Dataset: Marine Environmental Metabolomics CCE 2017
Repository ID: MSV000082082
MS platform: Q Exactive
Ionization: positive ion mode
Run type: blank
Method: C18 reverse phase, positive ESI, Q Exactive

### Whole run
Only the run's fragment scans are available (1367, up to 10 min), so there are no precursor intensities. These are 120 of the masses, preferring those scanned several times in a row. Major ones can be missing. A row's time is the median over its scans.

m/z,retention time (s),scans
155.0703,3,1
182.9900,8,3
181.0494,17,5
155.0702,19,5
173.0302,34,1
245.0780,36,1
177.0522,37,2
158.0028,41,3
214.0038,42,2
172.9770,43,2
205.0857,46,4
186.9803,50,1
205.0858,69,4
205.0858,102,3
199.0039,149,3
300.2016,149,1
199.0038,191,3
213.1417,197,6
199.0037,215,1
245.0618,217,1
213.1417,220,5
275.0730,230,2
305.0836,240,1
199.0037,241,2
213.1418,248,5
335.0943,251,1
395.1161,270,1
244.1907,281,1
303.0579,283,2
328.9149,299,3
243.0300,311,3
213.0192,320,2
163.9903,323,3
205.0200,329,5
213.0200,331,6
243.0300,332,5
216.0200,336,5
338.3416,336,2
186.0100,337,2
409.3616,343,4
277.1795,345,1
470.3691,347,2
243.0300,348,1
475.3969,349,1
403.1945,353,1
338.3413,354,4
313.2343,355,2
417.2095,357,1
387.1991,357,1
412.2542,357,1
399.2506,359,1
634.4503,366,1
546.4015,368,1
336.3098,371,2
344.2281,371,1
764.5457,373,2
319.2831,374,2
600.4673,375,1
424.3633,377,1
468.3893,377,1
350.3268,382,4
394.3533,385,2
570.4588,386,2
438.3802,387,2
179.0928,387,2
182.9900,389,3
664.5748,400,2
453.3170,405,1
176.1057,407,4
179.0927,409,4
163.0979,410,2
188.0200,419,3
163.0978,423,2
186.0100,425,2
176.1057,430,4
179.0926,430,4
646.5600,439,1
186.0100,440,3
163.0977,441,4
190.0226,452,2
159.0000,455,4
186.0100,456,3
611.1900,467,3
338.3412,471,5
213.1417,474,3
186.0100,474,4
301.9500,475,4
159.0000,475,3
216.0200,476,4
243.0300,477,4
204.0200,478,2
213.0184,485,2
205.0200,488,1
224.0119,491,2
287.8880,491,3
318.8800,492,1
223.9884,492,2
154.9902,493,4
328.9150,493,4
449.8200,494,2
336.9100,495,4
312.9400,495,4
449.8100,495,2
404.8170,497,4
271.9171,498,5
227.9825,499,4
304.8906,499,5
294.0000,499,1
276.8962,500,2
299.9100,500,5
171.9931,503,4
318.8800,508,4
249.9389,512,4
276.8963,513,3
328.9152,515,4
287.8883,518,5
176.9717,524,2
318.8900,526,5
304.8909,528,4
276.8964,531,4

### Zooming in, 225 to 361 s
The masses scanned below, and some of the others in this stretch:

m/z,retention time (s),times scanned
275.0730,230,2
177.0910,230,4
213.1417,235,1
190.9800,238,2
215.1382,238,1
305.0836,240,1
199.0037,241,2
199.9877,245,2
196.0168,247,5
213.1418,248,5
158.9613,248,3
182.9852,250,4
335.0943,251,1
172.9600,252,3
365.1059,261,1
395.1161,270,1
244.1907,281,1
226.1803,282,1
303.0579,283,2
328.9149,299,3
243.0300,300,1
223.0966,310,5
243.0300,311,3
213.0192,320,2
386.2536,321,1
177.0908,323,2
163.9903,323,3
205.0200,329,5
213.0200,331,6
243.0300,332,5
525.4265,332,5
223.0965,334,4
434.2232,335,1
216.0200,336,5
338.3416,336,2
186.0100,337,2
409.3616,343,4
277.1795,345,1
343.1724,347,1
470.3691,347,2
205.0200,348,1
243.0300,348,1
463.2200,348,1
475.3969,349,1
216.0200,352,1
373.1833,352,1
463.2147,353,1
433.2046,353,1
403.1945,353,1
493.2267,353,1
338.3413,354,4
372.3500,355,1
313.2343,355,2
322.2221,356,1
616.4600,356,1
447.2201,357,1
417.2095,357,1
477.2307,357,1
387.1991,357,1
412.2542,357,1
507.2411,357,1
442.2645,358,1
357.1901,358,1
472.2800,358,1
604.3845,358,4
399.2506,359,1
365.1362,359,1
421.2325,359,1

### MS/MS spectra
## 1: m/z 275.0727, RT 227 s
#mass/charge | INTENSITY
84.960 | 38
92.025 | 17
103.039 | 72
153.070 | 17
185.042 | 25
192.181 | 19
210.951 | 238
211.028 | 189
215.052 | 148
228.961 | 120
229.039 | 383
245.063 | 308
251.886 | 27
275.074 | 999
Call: Ion formula probably C9H16NaO8+.

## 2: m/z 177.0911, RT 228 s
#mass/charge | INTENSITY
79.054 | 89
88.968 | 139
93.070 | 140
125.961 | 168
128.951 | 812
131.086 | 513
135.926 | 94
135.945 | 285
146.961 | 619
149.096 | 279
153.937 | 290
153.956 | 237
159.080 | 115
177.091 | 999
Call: Ion formula probably C11H13O2+. Much of the strong signal is not assigned to this ion.

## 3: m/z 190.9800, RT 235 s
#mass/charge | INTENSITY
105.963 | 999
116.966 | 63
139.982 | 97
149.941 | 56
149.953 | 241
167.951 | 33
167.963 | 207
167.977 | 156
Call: Likely inorganic or metal-containing ion. Estimated probability 0.80.

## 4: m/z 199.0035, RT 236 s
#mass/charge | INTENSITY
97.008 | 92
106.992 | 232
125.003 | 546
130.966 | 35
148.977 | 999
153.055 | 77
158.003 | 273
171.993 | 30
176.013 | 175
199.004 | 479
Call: Precursor loses C2H2O3 to 125.003.

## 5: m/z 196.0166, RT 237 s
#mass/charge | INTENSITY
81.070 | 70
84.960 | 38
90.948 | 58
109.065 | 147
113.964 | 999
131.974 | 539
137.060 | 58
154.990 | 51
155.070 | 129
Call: Likely inorganic or metal-containing ion. Estimated probability 0.80.

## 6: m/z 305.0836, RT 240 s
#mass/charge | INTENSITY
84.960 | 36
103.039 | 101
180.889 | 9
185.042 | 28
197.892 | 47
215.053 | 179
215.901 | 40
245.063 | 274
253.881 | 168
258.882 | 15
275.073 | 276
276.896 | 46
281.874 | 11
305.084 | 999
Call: Ranked ion formulas (unconfirmed): C16H17O4S+ 0.65; C10H18NaO9+ 0.08. Top candidate: [M+H]+ of C16H16O4S. If C16H17O4S+: assigned ions: 275.073 C15H15O3S+, 245.063 C14H13O2S+, 215.053 C13H11OS+, 185.042 C12H9S+, 103.039 C4H7O3+. Precursor loses CH2O to 275.073, C2H4O2 to 245.063.

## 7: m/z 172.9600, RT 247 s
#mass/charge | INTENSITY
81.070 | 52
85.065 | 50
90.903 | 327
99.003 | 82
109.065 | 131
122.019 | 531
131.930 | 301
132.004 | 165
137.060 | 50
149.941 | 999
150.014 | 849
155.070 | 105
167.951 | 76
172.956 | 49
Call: Likely inorganic or metal-containing ion. Estimated probability 0.80.

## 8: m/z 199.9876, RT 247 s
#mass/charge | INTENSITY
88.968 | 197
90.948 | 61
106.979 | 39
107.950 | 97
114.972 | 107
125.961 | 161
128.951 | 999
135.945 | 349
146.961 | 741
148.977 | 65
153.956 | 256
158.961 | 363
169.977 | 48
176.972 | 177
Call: Likely inorganic or metal-containing ion. Estimated probability 0.80.

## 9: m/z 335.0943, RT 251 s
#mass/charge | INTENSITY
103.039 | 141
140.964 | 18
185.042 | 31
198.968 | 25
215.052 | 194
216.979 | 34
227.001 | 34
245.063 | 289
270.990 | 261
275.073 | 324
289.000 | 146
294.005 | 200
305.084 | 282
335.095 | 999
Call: C11H20NaO10+; most likely C11H20O10 as [M+Na]+. No structure assigned. Estimated probability 0.76.
Peak assignments:
- m/z 335.095 C11H20NaO10+ precursor
- m/z 305.084 C10H18NaO9+ (CH2O lost)
- m/z 275.073 C9H16NaO8+ (C2H4O2 lost)
- m/z 245.063 C8H14NaO7+ (C3H6O3 lost)
- m/z 215.052 C7H12NaO6+
- m/z 185.042 C6H10NaO5+
- m/z 103.039 C4H7O3+

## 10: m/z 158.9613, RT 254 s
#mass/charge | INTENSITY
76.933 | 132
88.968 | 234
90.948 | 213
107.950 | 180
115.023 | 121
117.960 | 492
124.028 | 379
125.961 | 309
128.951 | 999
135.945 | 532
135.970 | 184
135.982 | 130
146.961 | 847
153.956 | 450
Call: Likely salt cluster ion. Estimated probability 0.80.

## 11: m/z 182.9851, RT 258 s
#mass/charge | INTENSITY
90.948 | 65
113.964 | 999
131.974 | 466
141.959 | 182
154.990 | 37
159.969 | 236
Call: Likely inorganic or metal-containing ion. Estimated probability 0.80.

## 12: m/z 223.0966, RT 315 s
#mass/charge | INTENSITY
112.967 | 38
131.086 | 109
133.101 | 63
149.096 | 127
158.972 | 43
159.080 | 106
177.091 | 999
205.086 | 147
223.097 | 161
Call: C12H15O4+; most likely C12H14O4 as [M+H]+. No structure assigned. Estimated probability 0.86.
Peak assignments:
- m/z 223.097 C12H15O4+ precursor
- m/z 205.086 C12H13O3+ (H2O lost)
- m/z 177.091 C11H13O2+ (CH2O2 lost)
- m/z 159.080 C11H11O+ (CH2O2 + H2O lost)
- m/z 149.096 C10H13O+ (C2H2O3 lost)
- m/z 133.101 C10H13+ (C2H2O4 lost)
- m/z 131.086 C10H11+ (C2H4O4 lost)

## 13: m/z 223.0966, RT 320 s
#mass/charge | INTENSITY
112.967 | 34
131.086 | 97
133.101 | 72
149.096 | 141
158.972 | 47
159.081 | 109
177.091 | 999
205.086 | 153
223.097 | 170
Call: C12H15O4+; most likely C12H14O4 as [M+H]+. No structure assigned. Estimated probability 0.86.
Peak assignments:
- m/z 223.097 C12H15O4+ precursor
- m/z 205.086 C12H13O3+ (H2O lost)
- m/z 177.091 C11H13O2+ (CH2O2 lost)
- m/z 159.081 C11H11O+ (CH2O2 + H2O lost)
- m/z 149.096 C10H13O+ (C2H2O3 lost)
- m/z 133.101 C10H13+ (C2H2O4 lost)
- m/z 131.086 C10H11+ (C2H4O4 lost)

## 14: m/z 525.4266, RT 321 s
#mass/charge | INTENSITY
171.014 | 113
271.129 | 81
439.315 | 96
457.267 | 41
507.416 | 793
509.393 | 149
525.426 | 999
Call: Ion C30H57N2O5+; neutral C30H56N2O5, RDBE 4; structure open.
Peak assignments:
- m/z 525.426 C30H57N2O5+ precursor
- m/z 509.393 C29H53N2O5+ (CH4 lost)
- m/z 507.416 C30H55N2O4+ (H2O lost)
- m/z 439.315 C24H43N2O5+ (C6H14 lost)
- m/z 271.129 C12H19N2O5+

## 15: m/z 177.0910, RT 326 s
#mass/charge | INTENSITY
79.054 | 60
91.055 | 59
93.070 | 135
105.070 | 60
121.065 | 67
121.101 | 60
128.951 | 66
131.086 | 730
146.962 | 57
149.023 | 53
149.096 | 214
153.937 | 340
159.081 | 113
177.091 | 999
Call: Ion formula C11H13O2+; adduct and structure open. May be an in-source fragment. Estimated probability 0.95.
Peak assignments:
- m/z 177.091 C11H13O2+ precursor
- m/z 159.081 C11H11O+ (H2O lost)
- m/z 149.096 C10H13O+ (CO lost)
- m/z 131.086 C10H11+ (CH2O2 lost)
- m/z 121.101 C9H13+ (C2O2 lost)
- m/z 121.065 C8H9O+ (C3H4O lost)
- m/z 105.070 C8H9+ (C3H4O2 lost)
- m/z 93.070 C7H9+ (C4H4O2 lost)
- m/z 91.055 C7H7+ (C4H6O2 lost)
- m/z 79.054 C6H7+ (C5H6O2 lost)

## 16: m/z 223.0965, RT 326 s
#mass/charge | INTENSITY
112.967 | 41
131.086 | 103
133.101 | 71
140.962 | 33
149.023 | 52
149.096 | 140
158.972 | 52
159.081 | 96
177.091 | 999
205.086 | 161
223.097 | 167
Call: C12H15O4+; most likely C12H14O4 as [M+H]+. No structure assigned. Estimated probability 0.86.
Peak assignments:
- m/z 223.097 C12H15O4+ precursor
- m/z 205.086 C12H13O3+ (H2O lost)
- m/z 177.091 C11H13O2+ (CH2O2 lost)
- m/z 159.081 C11H11O+ (CH2O2 + H2O lost)
- m/z 149.096 C10H13O+ (C2H2O3 lost)
- m/z 149.023 C8H5O3+ (C4H10O lost)
- m/z 133.101 C10H13+ (C2H2O4 lost)
- m/z 131.086 C10H11+ (C2H4O4 lost)

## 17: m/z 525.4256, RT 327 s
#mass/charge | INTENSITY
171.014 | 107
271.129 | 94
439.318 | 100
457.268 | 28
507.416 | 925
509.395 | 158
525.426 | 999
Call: Formula C30H56N2O5 ([M+H]+), rings plus double bonds: 4. No structure assigned.
Peak assignments:
- m/z 525.426 C30H57N2O5+ precursor
- m/z 509.395 C29H53N2O5+ (CH4 lost)
- m/z 507.416 C30H55N2O4+ (H2O lost)
- m/z 439.318 C24H43N2O5+ (C6H14 lost)
- m/z 271.129 C12H19N2O5+

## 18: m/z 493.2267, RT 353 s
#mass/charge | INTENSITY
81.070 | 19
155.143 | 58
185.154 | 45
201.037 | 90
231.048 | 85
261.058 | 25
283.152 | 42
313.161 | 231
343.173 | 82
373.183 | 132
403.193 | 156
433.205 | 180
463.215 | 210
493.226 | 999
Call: Ranked ion formulas (unconfirmed): C26H37O7S+ 0.15. Precursor loses CH2O to 463.215, C2H4O2 to 433.205.

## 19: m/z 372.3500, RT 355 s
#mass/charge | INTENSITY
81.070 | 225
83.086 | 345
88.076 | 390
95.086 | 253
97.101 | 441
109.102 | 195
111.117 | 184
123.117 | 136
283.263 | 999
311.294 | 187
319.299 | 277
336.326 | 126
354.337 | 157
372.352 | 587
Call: Not annotated.

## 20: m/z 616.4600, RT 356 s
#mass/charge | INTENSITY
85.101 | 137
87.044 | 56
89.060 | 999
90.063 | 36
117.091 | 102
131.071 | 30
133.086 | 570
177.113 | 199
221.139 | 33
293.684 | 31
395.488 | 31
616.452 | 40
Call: [M+NH4]+ of C30H62O11; a weak lead is CCCCCCCCCCOCCOCCOCCOCCOCCOCCOCCOCCOCCOCCO or something close to it. Estimated probability 0.61. Class: Organooxygen compounds.
Peak assignments:
- m/z 177.113 C8H17O4+
- m/z 133.086 C6H13O3+
- m/z 117.091 C6H13O2+
- m/z 89.060 C4H9O2+
- m/z 87.044 C4H7O2+
- m/z 85.101 C6H13+

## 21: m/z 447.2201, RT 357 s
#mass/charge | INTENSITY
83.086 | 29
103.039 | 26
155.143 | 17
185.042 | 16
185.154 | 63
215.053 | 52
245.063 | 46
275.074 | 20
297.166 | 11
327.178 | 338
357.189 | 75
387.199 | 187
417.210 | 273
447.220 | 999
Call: C19H36NaO10+; most likely C19H36O10 as [M+Na]+. No structure assigned. Another ion of the same compound would help confirm this. Estimated probability 0.80.
Peak assignments:
- m/z 447.220 C19H36NaO10+ precursor
- m/z 417.210 C18H34NaO9+ (CH2O lost)
- m/z 387.199 C17H32NaO8+ (C2H4O2 lost)
- m/z 357.189 C16H30NaO7+ (C3H6O3 lost)
- m/z 327.178 C15H28NaO6+
- m/z 275.074 C9H16NaO8+
- m/z 245.063 C8H14NaO7+
- m/z 215.053 C7H12NaO6+
- m/z 185.154 C11H21O2+
- m/z 185.042 C6H10NaO5+
- m/z 155.143 C10H19O+
- m/z 103.039 C4H7O3+
- m/z 83.086 C6H11+

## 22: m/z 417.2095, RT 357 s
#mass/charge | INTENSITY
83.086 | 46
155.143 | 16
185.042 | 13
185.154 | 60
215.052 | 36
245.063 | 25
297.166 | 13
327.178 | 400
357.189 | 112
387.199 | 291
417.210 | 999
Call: C18H34NaO9+; most likely C18H34O9 as [M+Na]+. No structure assigned. Another ion of the same compound would help confirm this. Estimated probability 0.89.
Peak assignments:
- m/z 417.210 C18H34NaO9+ precursor
- m/z 387.199 C17H32NaO8+ (CH2O lost)
- m/z 357.189 C16H30NaO7+ (C2H4O2 lost)
- m/z 327.178 C15H28NaO6+ (C3H6O3 lost)
- m/z 245.063 C8H14NaO7+
- m/z 215.052 C7H12NaO6+
- m/z 185.154 C11H21O2+
- m/z 155.143 C10H19O+
- m/z 83.086 C6H11+

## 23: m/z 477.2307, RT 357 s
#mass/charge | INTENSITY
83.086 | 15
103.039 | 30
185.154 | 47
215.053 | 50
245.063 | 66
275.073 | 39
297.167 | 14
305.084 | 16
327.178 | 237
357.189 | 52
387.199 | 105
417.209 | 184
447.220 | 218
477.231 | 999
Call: Ion formula probably C20H38NaO11+. Estimated probability 0.66.
Peak assignments:
- m/z 477.231 C20H38NaO11+ precursor
- m/z 447.220 C19H36NaO10+ (CH2O lost)
- m/z 417.209 C18H34NaO9+ (C2H4O2 lost)
- m/z 387.199 C17H32NaO8+ (C3H6O3 lost)
- m/z 357.189 C16H30NaO7+
- m/z 327.178 C15H28NaO6+
- m/z 305.084 C10H18NaO9+
- m/z 297.167 C14H26NaO5+
- m/z 275.073 C9H16NaO8+
- m/z 245.063 C8H14NaO7+
- m/z 215.053 C7H12NaO6+
- m/z 185.154 C11H21O2+
- m/z 103.039 C4H7O3+
- m/z 83.086 C6H11+

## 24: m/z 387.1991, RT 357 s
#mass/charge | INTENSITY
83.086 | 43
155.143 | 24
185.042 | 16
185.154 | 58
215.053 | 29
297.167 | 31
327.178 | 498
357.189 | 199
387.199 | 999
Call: Ion formula probably C17H32NaO8+. Estimated probability 0.70.
Peak assignments:
- m/z 387.199 C17H32NaO8+ precursor
- m/z 357.189 C16H30NaO7+ (CH2O lost)
- m/z 327.178 C15H28NaO6+ (C2H4O2 lost)
- m/z 297.167 C14H26NaO5+ (C3H6O3 lost)
- m/z 215.053 C7H12NaO6+
- m/z 185.154 C11H21O2+
- m/z 155.143 C10H19O+
- m/z 83.086 C6H11+

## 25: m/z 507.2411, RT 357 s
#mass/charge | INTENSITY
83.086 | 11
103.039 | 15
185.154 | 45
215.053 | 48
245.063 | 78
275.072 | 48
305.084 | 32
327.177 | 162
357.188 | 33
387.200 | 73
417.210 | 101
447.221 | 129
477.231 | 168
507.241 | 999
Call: Ranked ion formulas (unconfirmed): C27H39O7S+ 0.29. Precursor loses CH2O to 477.231, C2H4O2 to 447.221, C6H12O6 to 327.177.

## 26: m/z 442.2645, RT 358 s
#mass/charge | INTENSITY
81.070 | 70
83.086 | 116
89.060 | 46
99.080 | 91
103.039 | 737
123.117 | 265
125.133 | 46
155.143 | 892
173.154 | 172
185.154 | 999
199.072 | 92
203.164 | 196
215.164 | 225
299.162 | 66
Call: Elutes with scan 21, and the two masses fit one molecule, C19H36O10, as [M+Na]+ there and [M+NH4]+ here. So this ion is probably C19H40NO10+.
Peak assignments:
- m/z 215.164 C12H23O3+
- m/z 203.164 C11H23O3+
- m/z 185.154 C11H21O2+
- m/z 173.154 C10H21O2+
- m/z 155.143 C10H19O+
- m/z 125.133 C9H17+
- m/z 123.117 C9H15+
- m/z 103.039 C4H7O3+
- m/z 99.080 C6H11O+
- m/z 89.060 C4H9O2+
- m/z 83.086 C6H11+
- m/z 81.070 C6H9+

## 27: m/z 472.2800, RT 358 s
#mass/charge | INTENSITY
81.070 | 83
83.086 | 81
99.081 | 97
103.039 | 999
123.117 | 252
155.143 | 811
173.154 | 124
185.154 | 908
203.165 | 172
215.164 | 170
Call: No annotation.

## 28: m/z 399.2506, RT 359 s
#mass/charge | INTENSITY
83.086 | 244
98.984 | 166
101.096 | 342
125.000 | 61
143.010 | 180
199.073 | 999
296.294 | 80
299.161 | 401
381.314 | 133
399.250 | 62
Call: Tri(butoxyethyl)phosphate, C18H39O7P, [M+H]+, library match (level 2). SMILES CCCCOCCOP(=O)(OCCOCCCC)OCCOCCCC.
Peak assignments:
- m/z 399.250 C18H40O7P+ precursor
- m/z 299.161 C12H28O6P+
- m/z 199.073 C6H16O5P+
- m/z 143.010 C2H8O5P+
- m/z 125.000 C2H6O4P+
- m/z 101.096 C6H13O+
- m/z 98.984 H4O4P+
- m/z 83.086 C6H11+

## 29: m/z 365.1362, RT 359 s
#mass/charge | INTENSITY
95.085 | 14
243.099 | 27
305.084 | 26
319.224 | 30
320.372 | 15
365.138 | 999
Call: Ion formula probably C20H22NaO5+.

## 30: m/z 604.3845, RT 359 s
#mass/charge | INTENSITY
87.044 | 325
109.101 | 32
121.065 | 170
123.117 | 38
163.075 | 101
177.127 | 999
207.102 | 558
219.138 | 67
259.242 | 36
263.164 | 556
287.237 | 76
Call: [M+NH4]+ of C34H50O8, probably Cc1cc(CCC(=O)OCCOCCOCCOC(=O)CCc2cc(C)c(O)c(C(C)(C)C)c2)cc(C(C)(C)C)c1O. Estimated probability 0.84.
Peak assignments:
- m/z 287.237 C20H31O+
- m/z 263.164 C16H23O3+
- m/z 219.138 C14H19O2+
- m/z 207.102 C12H15O3+
- m/z 177.127 C12H17O+
- m/z 163.075 C10H11O2+
- m/z 121.065 C8H9O+
- m/z 87.044 C4H7O2+
Chance of each structure for C34H50O8 [M+NH4]+:
- Cc1cc(CCC(=O)OCCOCCOCCOC(=O)CCc2cc(C)c(O)c(C(C)(C)C)c2)cc(C(C)(C)C)c1O, p=0.84
- not listed, p=0.16

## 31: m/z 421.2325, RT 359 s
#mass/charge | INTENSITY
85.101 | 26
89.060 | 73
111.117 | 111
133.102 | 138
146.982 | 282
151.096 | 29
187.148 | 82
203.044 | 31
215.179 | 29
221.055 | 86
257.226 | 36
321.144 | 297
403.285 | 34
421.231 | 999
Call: Comes out with scan 28, and together they fit one molecule, C18H39O7P, as [M+H]+ there and [M+Na]+ here. [M+Na]+ of C18H39O7P, probably Tri(butoxyethyl)phosphate, CCCCOCCOP(=O)(OCCOCCCC)OCCOCCCC. Estimated probability 0.80.
Peak assignments:
- m/z 421.231 C18H39NaO7P+ precursor
- m/z 321.144 C12H27NaO6P+
- m/z 221.055 C6H15NaO5P+
- m/z 215.179 C16H23+
- m/z 203.044 C6H13NaO4P+
- m/z 187.148 C14H19+
- m/z 151.096 C6H15O4+
- m/z 146.982 C2H5NaO4P+
- m/z 133.102 C10H13+
- m/z 111.117 C8H15+
- m/z 89.060 C4H9O2+
- m/z 85.101 C6H13+
Chance of each structure for C18H39O7P [M+Na]+:
- Tri(butoxyethyl)phosphate, CCCCOCCOP(=O)(OCCOCCCC)OCCOCCCC, p=0.80
- tris[2-(2-methylpropoxy)ethyl] phosphate, CC(C)COCCOP(=O)(OCCOCC(C)C)OCCOCC(C)C, p=0.04
- tris(6-hydroxyhexyl) phosphate, O=P(OCCCCCCO)(OCCCCCCO)OCCCCCCO, p=0.03
- not listed, p=0.13

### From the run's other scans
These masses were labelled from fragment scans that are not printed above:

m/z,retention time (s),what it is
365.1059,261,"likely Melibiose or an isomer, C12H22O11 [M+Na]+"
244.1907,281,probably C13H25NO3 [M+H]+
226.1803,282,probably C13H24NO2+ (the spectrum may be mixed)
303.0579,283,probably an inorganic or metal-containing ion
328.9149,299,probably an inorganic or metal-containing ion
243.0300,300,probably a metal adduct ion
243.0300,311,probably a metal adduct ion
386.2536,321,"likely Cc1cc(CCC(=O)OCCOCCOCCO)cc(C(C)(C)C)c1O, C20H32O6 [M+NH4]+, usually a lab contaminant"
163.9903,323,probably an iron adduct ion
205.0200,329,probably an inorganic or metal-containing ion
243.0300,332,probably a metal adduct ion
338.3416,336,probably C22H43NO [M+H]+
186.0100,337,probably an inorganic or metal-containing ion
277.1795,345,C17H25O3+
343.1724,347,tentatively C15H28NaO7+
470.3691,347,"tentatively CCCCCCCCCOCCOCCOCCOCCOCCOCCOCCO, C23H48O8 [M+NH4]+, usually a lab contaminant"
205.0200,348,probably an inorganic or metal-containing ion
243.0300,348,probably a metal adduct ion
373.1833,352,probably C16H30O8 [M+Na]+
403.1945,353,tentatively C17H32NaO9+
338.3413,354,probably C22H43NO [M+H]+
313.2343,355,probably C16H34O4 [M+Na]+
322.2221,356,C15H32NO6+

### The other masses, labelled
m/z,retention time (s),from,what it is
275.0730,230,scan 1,tentatively C9H16NaO8+
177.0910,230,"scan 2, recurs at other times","tentatively C11H13O2+ (the spectrum may be mixed) (perhaps background, or a peak's tail)"
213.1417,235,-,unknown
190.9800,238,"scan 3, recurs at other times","probably an inorganic or metal-containing ion (perhaps background, or a peak's tail)"
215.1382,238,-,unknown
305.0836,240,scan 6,unknown
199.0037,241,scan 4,unknown
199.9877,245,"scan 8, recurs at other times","probably an inorganic or metal-containing ion (perhaps background, or a peak's tail)"
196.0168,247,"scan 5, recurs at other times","probably an inorganic or metal-containing ion (perhaps background, or a peak's tail)"
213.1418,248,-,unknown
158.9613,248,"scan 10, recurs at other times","probably a salt cluster ion (perhaps background, or a peak's tail)"
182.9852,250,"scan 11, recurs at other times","probably an inorganic or metal-containing ion (perhaps background, or a peak's tail)"
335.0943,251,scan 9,probably C11H20O10 [M+Na]+
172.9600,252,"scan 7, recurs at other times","probably an inorganic or metal-containing ion (perhaps background, or a peak's tail)"
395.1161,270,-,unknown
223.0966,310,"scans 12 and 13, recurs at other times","probably C12H14O4 [M+H]+ (perhaps background, or a peak's tail)"
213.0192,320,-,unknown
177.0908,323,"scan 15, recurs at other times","probably C11H13O2+ (perhaps background, or a peak's tail)"
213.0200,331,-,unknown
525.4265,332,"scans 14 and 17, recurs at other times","probably C30H56N2O5 [M+H]+ (perhaps background, or a peak's tail)"
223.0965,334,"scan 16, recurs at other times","probably C12H14O4 [M+H]+ (perhaps background, or a peak's tail)"
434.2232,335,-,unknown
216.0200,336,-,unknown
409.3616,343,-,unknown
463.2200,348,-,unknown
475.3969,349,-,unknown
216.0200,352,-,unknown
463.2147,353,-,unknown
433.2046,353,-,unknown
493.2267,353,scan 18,unknown
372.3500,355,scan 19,unknown
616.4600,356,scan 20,"tentatively CCCCCCCCCCOCCOCCOCCOCCOCCOCCOCCOCCOCCOCCO or an isomer, C30H62O11 [M+NH4]+, usually a lab contaminant"
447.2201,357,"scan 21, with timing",probably [M+Na]+ of the molecule that gives 442.2645 (C19H36O10)
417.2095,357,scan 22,probably C18H34O9 [M+Na]+
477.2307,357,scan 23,tentatively C20H38NaO11+
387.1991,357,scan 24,tentatively C17H32NaO8+
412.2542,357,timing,probably [M+NH4]+ of the molecule that gives 417.2095 (C18H34O9)
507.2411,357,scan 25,unknown
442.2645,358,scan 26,probably C19H36O10 [M+NH4]+
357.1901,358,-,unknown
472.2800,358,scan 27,unknown
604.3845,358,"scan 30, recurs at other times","likely Cc1cc(CCC(=O)OCCOCCOCCOC(=O)CCc2cc(C)c(O)c(C(C)(C)C)c2)cc(C(C)(C)C)c1O, C34H50O8 [M+NH4]+, usually a lab contaminant (perhaps background, or a peak's tail)"
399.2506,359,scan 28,"putatively Tri(butoxyethyl)phosphate, C18H39O7P [M+H]+, usually a lab contaminant"
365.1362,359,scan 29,tentatively C20H22NaO5+
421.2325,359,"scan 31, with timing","probably [M+Na]+ of the molecule that gives 399.2506 (putatively Tri(butoxyethyl)phosphate), usually a lab contaminant"

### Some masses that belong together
- At 357 s, 2 masses probably come from one molecule, C18H34O9: 417.2095 [M+Na]+ and 412.2542 [M+NH4]+.
- At 358 s, 2 masses probably come from one molecule, C19H36O10: 442.2645 [M+NH4]+ and 447.2201 [M+Na]+.
- At 359 s, 2 masses probably come from one molecule, putatively Tri(butoxyethyl)phosphate (C18H39O7P), usually a lab contaminant: 399.2506 [M+H]+ and 421.2325 [M+Na]+.